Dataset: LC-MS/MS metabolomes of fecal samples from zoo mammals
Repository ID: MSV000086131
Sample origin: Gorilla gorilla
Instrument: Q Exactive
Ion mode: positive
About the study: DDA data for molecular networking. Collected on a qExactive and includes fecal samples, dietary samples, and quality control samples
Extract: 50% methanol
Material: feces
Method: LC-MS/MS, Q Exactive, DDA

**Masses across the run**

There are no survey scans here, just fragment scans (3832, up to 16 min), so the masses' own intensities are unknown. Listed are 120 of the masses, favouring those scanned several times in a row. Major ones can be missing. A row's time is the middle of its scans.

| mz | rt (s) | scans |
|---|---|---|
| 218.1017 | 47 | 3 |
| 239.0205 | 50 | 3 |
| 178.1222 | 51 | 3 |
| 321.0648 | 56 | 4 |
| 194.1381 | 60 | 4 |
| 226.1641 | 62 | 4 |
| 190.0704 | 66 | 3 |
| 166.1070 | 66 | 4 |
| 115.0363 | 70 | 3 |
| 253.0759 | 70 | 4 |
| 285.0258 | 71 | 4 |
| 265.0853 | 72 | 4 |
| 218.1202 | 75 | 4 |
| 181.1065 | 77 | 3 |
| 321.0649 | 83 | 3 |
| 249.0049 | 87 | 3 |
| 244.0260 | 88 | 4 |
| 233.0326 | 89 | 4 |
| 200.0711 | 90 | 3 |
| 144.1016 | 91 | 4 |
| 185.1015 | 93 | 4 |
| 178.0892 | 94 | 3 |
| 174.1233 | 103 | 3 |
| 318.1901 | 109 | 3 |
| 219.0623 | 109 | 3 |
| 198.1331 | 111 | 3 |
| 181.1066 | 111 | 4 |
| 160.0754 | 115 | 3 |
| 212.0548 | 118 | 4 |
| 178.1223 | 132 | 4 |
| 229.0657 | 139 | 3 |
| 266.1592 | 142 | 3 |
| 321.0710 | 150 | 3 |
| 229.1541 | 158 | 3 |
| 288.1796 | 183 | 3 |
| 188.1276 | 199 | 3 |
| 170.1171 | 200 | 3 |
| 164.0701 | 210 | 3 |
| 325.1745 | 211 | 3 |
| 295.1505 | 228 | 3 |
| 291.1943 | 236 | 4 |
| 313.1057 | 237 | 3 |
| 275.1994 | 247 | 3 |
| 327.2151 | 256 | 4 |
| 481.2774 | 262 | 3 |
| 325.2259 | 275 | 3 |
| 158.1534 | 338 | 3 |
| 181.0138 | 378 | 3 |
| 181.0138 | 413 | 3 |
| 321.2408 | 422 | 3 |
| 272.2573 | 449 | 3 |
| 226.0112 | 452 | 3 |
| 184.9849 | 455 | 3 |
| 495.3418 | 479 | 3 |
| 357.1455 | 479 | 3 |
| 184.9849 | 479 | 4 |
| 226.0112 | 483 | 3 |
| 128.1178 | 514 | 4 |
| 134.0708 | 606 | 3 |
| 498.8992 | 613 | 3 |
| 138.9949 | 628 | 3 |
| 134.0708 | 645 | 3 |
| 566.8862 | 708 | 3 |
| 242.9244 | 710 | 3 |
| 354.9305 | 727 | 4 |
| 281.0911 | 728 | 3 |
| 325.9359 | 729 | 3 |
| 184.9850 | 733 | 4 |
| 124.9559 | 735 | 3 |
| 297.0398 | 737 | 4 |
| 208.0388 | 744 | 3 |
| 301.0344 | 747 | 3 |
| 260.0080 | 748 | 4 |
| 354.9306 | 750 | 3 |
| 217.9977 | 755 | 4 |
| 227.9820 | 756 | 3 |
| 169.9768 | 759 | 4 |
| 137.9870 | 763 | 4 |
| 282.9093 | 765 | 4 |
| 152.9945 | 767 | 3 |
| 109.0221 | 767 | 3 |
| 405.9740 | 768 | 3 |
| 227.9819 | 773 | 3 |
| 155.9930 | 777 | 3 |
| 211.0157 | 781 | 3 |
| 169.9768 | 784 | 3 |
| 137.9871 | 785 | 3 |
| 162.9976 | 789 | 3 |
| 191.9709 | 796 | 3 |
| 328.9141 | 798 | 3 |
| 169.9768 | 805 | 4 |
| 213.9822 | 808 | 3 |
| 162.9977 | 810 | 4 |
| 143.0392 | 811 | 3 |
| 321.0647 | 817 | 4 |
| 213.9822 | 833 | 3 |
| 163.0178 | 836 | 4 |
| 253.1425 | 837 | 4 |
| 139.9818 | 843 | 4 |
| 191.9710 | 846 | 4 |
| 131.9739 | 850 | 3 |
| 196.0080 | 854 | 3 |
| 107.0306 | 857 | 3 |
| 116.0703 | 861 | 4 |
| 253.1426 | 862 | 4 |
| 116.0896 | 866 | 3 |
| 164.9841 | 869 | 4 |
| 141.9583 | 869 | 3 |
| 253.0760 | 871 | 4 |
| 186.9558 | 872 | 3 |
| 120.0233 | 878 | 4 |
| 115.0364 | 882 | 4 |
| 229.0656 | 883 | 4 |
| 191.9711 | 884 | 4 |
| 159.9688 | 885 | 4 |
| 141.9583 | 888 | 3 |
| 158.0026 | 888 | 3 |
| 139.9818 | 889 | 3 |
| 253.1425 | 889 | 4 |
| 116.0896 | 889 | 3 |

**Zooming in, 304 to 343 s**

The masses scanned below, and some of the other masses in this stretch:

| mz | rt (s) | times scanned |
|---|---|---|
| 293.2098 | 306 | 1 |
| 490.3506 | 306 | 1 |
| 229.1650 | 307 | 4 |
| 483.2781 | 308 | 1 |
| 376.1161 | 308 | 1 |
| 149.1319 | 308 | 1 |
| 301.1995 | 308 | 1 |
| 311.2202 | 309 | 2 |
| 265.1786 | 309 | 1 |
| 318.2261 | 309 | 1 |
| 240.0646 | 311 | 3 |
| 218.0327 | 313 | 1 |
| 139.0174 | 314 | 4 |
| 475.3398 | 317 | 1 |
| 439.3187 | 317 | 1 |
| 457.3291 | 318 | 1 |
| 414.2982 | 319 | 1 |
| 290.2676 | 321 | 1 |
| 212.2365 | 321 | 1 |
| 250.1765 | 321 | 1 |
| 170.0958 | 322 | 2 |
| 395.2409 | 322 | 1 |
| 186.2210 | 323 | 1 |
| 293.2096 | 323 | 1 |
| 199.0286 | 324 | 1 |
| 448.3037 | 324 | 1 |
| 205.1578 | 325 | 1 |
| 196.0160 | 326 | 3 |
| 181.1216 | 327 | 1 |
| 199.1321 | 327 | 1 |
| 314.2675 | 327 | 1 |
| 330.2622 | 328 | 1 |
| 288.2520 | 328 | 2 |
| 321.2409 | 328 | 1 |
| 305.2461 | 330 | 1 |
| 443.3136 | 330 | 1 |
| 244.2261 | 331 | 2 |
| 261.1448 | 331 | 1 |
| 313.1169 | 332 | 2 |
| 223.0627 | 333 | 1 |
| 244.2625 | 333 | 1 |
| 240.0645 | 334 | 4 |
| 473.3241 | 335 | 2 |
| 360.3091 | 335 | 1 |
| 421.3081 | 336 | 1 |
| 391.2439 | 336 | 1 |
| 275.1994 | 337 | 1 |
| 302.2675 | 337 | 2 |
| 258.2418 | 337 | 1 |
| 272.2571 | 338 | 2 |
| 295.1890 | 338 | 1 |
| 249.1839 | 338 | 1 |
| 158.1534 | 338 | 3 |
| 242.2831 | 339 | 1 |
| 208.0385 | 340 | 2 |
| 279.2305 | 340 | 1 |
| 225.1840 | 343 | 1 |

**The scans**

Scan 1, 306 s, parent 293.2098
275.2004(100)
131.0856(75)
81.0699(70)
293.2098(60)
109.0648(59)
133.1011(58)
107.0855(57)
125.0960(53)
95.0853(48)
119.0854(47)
Ion formula C18H29O3+; adduct and structure open. Class: Fatty Acyls.
Peak assignments: 81.0699: C6H9+; 95.0853: C7H11+; 107.0855: C8H11+; 109.0648: C7H9O+; 119.0854: C9H11+; 125.0960: C8H13O+; 131.0856: C10H11+; 133.1011: C10H13+; 275.2004: C18H27O2+ (H2O lost); 293.2098: precursor

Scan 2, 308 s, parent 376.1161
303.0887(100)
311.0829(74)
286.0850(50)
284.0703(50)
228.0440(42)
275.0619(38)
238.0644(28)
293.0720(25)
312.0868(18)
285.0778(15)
Likely iron adduct ion: FeC12H31NO6Cl+.

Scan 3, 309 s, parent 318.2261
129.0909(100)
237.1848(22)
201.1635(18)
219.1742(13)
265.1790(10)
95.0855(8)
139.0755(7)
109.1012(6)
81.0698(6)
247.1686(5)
Ion formula probably C16H32NO5+.
Peak assignments: 81.0698: C6H9+; 95.0855: C7H11+; 109.1012: C8H13+; 129.0909: C7H13O2+; 139.0755: C8H11O2+; 201.1635: C15H21+; 219.1742: C15H23O+; 237.1848: C15H25O2+; 247.1686: C16H23O2+; 265.1790: C16H25O3+ (2 H2O + NH3 lost)

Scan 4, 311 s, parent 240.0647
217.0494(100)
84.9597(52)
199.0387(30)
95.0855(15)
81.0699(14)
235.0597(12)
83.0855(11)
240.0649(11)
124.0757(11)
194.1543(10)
Likely calcium adduct ion: CaC8H14N3O3+.

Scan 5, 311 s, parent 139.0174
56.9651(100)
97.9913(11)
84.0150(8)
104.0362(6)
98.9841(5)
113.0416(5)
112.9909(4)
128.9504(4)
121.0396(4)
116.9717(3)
Likely calcium adduct ion: CaC4H7N2O+.

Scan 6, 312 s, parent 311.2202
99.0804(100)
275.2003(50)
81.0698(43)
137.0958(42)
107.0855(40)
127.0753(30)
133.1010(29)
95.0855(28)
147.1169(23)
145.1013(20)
Ion formula C18H31O4+; adduct and structure open.
Peak assignments: 81.0698: C6H9+; 95.0855: C7H11+; 99.0804: C6H11O+; 107.0855: C8H11+; 127.0753: C7H11O2+; 133.1010: C10H13+; 137.0958: C9H13O+; 145.1013: C11H13+; 147.1169: C11H15+; 275.2003: C18H27O2+ (2 H2O lost)

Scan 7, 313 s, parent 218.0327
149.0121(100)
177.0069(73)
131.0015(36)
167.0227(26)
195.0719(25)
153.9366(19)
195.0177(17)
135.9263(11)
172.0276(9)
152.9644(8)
Reads as metal adduct ion. A better scan would help confirm this.

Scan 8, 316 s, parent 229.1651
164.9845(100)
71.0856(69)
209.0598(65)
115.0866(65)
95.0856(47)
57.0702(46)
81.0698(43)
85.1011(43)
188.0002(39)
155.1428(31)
Ion formula C10H21N4O2+; adduct and structure open. A better scan would help confirm this.
Peak assignments: 57.0702: C4H9+; 71.0856: C5H11+; 81.0698: C6H9+; 85.1011: C6H13+; 95.0856: C7H11+; 115.0866: C5H11N2O+

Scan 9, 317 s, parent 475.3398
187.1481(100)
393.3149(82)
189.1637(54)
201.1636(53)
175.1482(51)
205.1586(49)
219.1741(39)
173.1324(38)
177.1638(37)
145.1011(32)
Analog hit: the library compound | CC1CCC2(C(=O)O)CCC3(C)C(=CCC4C5(C)C(O)C(O)C(O)C(C)(C)C5CCC43C)C2C1(C)O | [M+H]+ | delta -30.0106 | -CH2O. That gives C29H46O5 ([M+H]+). Treat the relationship as a lead only.
Peak assignments: 145.1011: C11H13+; 173.1324: C13H17+; 175.1482: C13H19+; 187.1481: C14H19+; 189.1637: C14H21+; 201.1636: C15H21+; 205.1586: C14H21O+; 219.1741: C15H23O+; 393.3149: C28H41O+

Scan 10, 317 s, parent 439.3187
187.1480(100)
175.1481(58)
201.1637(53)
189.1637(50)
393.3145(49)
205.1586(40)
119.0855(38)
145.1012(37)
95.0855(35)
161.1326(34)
Appears at about the same time as scan 9, and together they fit one molecule, C29H46O5, as [M+H]+ there and [M+H-2H2O]+ here. That would make the ion C29H43O3+.
Peak assignments: 95.0855: C7H11+; 119.0855: C9H11+; 145.1012: C11H13+; 161.1326: C12H17+; 175.1481: C13H19+; 187.1480: C14H19+; 189.1637: C14H21+; 201.1637: C15H21+; 205.1586: C14H21O+; 393.3145: C28H41O+ (CH2O2 lost)

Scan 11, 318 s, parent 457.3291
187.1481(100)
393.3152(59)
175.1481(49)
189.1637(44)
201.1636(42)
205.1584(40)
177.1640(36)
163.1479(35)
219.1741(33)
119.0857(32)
Elutes with scan 9, and together they fit one molecule, C29H46O5, as [M+H]+ there and [M+H-H2O]+ here. That would make the ion C29H45O4+.
Peak assignments: 119.0857: C9H11+; 163.1479: C12H19+; 175.1481: C13H19+; 177.1640: C13H21+; 187.1481: C14H19+; 189.1637: C14H21+; 201.1636: C15H21+; 205.1584: C14H21O+; 219.1741: C15H23O+; 393.3152: C28H41O+ (CH2O2 + H2O lost)

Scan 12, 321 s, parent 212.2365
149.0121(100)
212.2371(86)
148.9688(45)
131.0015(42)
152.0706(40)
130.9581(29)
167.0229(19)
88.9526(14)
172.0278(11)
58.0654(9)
Small ions: 58.0654 C3H8N+. No confident formula. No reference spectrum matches.

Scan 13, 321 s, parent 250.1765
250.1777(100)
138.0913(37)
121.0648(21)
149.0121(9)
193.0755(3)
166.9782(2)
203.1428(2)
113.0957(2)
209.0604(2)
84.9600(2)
Reads as inorganic or metal-containing ion. A better scan would help confirm this.

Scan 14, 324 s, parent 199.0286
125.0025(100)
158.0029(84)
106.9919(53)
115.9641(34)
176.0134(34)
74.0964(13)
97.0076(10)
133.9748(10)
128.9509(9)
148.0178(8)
No confident formula. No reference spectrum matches.

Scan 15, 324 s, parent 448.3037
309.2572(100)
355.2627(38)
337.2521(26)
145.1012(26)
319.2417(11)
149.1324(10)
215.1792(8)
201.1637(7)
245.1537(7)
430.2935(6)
Ion formula C26H42NO5+; adduct and structure open. Class: Steroids and steroid derivatives.
Peak assignments: 145.1012: C11H13+; 149.1324: C11H17+; 201.1637: C15H21+; 215.1792: C16H23+; 245.1537: C16H21O2+; 309.2572: C23H33+; 319.2417: C24H31+; 337.2521: C24H33O+; 355.2627: C24H35O2+ (C2H7NO3 lost); 430.2935: C26H40NO4+ (H2O lost)

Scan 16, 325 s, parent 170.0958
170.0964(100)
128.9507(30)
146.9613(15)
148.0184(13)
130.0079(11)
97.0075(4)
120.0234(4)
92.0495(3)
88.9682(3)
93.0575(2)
Ion formula probably C12H12N+.

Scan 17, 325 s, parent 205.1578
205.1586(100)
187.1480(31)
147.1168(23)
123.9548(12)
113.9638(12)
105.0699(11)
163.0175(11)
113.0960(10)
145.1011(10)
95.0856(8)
Ion formula C14H21O+; adduct and structure open.
Peak assignments: 95.0856: C7H11+; 105.0699: C8H9+; 113.0960: C7H13O+ (C7H8 lost); 145.1011: C11H13+ (C3H8O lost); 147.1168: C11H15+ (C3H6O lost); 187.1480: C14H19+ (H2O lost); 205.1586: precursor

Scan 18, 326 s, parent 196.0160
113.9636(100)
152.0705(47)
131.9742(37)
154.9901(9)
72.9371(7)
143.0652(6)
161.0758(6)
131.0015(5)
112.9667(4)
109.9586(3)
Likely iron adduct ion: FeC6H10N3O+.

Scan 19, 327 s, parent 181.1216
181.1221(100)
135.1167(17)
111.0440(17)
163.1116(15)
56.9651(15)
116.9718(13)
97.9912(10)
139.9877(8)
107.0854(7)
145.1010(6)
Likely formula C11H16O2 ([M+H]+, ion C11H17O2+).
Peak assignments: 107.0854: C8H11+ (C3H6O2 lost); 111.0440: C6H7O2+ (C5H10 lost); 135.1167: C10H15+ (CH2O2 lost); 145.1010: C11H13+ (2 H2O lost); 163.1116: C11H15O+ (H2O lost); 181.1221: precursor

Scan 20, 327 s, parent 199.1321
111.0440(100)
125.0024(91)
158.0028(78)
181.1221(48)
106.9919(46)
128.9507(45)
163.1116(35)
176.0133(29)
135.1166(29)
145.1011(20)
Likely formula C11H18O3 ([M+H]+, ion C11H19O3+).

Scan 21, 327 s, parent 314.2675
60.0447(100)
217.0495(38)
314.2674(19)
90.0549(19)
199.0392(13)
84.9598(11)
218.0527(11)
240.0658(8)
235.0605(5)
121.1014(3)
Ion formula C18H36NO3+; adduct and structure open.
Peak assignments: 60.0447: C2H6NO+; 90.0549: C3H8NO2+; 314.2674: precursor

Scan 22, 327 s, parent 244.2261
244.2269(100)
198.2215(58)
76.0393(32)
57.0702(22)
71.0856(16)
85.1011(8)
C14H29NO2, [M+H]+, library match (level 2). SMILES CCCCCCCCCCCCNCC(=O)O Chain, branch and double-bond positions are not determined.
Peak assignments: 57.0702: C4H9+; 71.0856: C5H11+; 76.0393: C2H6NO2+; 85.1011: C6H13+; 198.2215: C13H28N+ (CH2O2 lost); 244.2269: precursor

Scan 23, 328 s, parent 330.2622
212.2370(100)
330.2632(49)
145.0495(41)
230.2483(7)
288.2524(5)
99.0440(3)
Likely formula C18H35NO4 ([M+H]+, ion C18H36NO4+).
Peak assignments: 145.0495: C6H9O4+; 212.2370: C14H30N+; 230.2483: C14H32NO+; 288.2524: C16H34NO3+ (C2H2O lost); 330.2632: precursor

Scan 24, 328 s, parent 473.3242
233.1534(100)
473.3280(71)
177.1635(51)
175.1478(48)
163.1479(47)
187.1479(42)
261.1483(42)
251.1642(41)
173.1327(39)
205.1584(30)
Likely formula C29H44O5 ([M+H]+, ion C29H45O5+).
Peak assignments: 163.1479: C12H19+; 173.1327: C13H17+; 175.1478: C13H19+; 177.1635: C13H21+; 187.1479: C14H19+; 205.1584: C14H21O+; 233.1534: C15H21O2+; 251.1642: C15H23O3+; 261.1483: C16H21O3+; 473.3280: precursor

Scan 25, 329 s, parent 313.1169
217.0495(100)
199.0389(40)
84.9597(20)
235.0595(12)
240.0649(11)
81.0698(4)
Tentative formulas, best first: C17H17N2O4+ 0.63. Top candidate: [M+H]+ of C17H16N2O4. Assuming C17H17N2O4+: fragments: 240.0649 C14H10NO3+, 217.0495 C12H9O4+, 199.0389 C12H7O3+. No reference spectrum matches.

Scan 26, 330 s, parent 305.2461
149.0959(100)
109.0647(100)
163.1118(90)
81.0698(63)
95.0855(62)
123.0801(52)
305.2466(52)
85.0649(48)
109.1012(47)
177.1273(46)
Ion formula C20H33O2+; adduct and structure open.
Peak assignments: 81.0698: C6H9+; 85.0649: C5H9O+; 95.0855: C7H11+; 109.0647: C7H9O+; 109.1012: C8H13+; 123.0801: C8H11O+; 149.0959: C10H13O+; 163.1118: C11H15O+; 177.1273: C12H17O+; 305.2466: precursor

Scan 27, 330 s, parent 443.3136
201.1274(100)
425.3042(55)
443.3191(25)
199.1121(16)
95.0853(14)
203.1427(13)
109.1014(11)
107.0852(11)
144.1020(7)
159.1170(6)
Ion formula C28H43O4+; adduct and structure open.
Peak assignments: 95.0853: C7H11+; 107.0852: C8H11+; 109.1014: C8H13+; 159.1170: C12H15+; 199.1121: C14H15O+; 201.1274: C14H17O+; 203.1427: C14H19O+; 425.3042: C28H41O3+ (H2O lost); 443.3191: precursor

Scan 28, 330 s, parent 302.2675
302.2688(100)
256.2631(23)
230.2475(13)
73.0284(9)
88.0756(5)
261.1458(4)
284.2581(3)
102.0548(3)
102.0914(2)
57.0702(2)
Likely formula C17H35NO3 ([M+H]+, ion C17H36NO3+).
Peak assignments: 57.0702: C4H9+; 73.0284: C3H5O2+; 88.0756: C4H10NO+; 102.0548: C4H8NO2+; 102.0914: C5H12NO+; 230.2475: C14H32NO+ (C3H4O2 lost); 256.2631: C16H34NO+ (CH2O2 lost); 284.2581: C17H34NO2+ (H2O lost); 302.2688: precursor

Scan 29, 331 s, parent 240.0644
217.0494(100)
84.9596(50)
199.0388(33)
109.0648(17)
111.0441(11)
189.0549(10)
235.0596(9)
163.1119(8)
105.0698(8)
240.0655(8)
Likely calcium adduct ion: CaC8H14N3O3+.

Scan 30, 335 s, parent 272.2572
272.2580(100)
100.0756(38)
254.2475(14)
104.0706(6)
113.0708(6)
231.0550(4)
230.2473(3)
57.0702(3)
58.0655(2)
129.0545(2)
Ion formula C16H34NO2+; adduct and structure open.
Peak assignments: 57.0702: C4H9+; 58.0655: C3H8N+; 100.0756: C5H10NO+; 104.0706: C4H10NO2+; 230.2473: C14H32NO+ (C2H2O lost); 254.2475: C16H32NO+ (H2O lost); 272.2580: precursor

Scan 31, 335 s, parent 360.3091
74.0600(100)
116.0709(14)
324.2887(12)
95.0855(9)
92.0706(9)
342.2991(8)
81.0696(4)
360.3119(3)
Ion formula C20H42NO4+; adduct and structure open. Class: Fatty Acyls.
Peak assignments: 74.0600: C3H8NO+; 81.0696: C6H9+; 92.0706: C3H10NO2+; 95.0855: C7H11+; 116.0709: C5H10NO2+; 324.2887: C20H38NO2+ (2 H2O lost); 342.2991: C20H40NO3+ (H2O lost); 360.3119: precursor

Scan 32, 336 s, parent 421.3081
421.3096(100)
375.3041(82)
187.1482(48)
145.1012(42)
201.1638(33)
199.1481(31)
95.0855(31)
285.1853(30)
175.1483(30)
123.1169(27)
Ion formula C29H41O2+; adduct and structure open.
Peak assignments: 95.0855: C7H11+; 123.1169: C9H15+; 145.1012: C11H13+; 175.1483: C13H19+; 187.1482: C14H19+; 199.1481: C15H19+; 201.1638: C15H21+; 285.1853: C19H25O2+; 375.3041: C28H39+ (CH2O2 lost); 421.3096: precursor

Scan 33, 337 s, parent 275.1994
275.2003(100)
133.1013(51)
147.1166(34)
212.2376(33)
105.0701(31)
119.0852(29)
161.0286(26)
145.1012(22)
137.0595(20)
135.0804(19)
Ion formula C18H27O2+; adduct and structure open. Class: Fatty Acyls.
Peak assignments: 105.0701: C8H9+; 119.0852: C9H11+; 133.1013: C10H13+; 135.0804: C9H11O+; 137.0595: C8H9O2+; 145.1012: C11H13+; 147.1166: C11H15+; 275.2003: precursor

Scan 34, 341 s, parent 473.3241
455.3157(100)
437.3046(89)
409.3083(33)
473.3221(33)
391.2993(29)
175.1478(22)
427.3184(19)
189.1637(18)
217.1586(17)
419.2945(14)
Likely formula C29H44O5 ([M+H]+, ion C29H45O5+).
Peak assignments: 175.1478: C13H19+; 189.1637: C14H21+; 217.1586: C15H21O+; 391.2993: C28H39O+; 419.2945: C29H39O2+ (3 H2O lost); 437.3046: C29H41O3+ (2 H2O lost); 455.3157: C29H43O4+ (H2O lost); 473.3221: precursor

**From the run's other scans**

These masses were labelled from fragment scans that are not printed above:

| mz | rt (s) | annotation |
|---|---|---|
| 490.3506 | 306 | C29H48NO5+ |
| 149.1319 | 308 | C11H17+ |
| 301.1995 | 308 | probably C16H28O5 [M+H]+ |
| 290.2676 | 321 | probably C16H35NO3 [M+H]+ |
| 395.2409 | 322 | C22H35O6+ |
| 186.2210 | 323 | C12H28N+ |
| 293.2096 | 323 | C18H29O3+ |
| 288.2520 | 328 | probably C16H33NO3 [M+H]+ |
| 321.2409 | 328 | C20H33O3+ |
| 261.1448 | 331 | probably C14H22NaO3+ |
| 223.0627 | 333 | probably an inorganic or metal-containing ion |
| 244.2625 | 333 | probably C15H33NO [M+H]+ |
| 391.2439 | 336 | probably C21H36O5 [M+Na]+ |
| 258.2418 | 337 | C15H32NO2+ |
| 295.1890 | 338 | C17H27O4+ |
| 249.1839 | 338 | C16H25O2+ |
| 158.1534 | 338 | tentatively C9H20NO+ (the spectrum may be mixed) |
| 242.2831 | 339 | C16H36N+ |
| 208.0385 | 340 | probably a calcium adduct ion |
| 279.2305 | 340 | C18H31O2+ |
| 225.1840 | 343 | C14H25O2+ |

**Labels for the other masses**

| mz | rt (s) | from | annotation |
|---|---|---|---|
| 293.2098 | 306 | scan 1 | C18H29O3+ |
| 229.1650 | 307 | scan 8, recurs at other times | probably C10H21N4O2+ (perhaps background, or a peak's tail) |
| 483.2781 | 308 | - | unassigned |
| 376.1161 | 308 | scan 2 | probably an iron adduct ion |
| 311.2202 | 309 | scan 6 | C18H31O4+ |
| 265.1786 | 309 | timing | probably [M+H-2H2O]+ of the molecule that gives 301.1995 (C16H28O5) |
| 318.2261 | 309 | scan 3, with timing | probably [M+NH4]+ of the molecule that gives 301.1995 (C16H28O5) |
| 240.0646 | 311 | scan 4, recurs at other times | probably a calcium adduct ion (perhaps background, or a peak's tail) |
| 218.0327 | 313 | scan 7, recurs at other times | probably a metal adduct ion (perhaps background, or a peak's tail) |
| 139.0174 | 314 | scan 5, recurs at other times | probably a calcium adduct ion (perhaps background, or a peak's tail) |
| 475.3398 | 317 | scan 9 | probably C29H46O5 [M+H]+ |
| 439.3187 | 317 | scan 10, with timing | probably [M+H-2H2O]+ of the molecule that gives 475.3398 (C29H46O5) |
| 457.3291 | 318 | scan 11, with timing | probably [M+H-H2O]+ of the molecule that gives 475.3398 (C29H46O5) |
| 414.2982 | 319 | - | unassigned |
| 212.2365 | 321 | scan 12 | unassigned |
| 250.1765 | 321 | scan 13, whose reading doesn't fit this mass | unassigned |
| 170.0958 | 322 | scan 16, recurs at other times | tentatively C12H12N+ (perhaps background, or a peak's tail) |
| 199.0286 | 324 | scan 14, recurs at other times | unassigned (perhaps background, or a peak's tail) |
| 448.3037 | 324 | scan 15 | C26H42NO5+ |
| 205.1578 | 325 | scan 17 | C14H21O+ |
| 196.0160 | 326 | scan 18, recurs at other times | probably an iron adduct ion (perhaps background, or a peak's tail) |
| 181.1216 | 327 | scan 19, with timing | probably [M+H-H2O]+ of the molecule that gives 199.1321 (C11H18O3) |
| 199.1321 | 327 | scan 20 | probably C11H18O3 [M+H]+ |
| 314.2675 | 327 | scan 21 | C18H36NO3+ |
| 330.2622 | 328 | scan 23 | probably C18H35NO4 [M+H]+ |
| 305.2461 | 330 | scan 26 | C20H33O2+ |
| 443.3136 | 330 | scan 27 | C28H43O4+ |
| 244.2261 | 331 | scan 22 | putatively CCCCCCCCCCCCNCC(=O)O or an isomer, C14H29NO2 [M+H]+, usually a lab contaminant |
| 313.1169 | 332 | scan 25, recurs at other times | unassigned (perhaps background, or a peak's tail) |
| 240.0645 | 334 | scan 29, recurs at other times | probably a calcium adduct ion (perhaps background, or a peak's tail) |
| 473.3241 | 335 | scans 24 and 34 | probably C29H44O5 [M+H]+ |
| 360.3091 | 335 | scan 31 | C20H42NO4+ |
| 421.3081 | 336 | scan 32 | C29H41O2+ |
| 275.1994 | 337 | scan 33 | C18H27O2+ |
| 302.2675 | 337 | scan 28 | probably C17H35NO3 [M+H]+ |
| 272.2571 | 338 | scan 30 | C16H34NO2+ |

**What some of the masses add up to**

- At 308 s, 3 masses probably come from one molecule, C16H28O5: 301.1995 [M+H]+, 318.2261 [M+NH4]+ and 265.1786 [M+H-2H2O]+.
- At 317 s, 3 masses probably come from one molecule, C29H46O5: 475.3398 [M+H]+, 457.3291 [M+H-H2O]+ and 439.3187 [M+H-2H2O]+.
- At 327 s, 2 masses probably come from one molecule, C11H18O3: 199.1321 [M+H]+ and 181.1216 [M+H-H2O]+.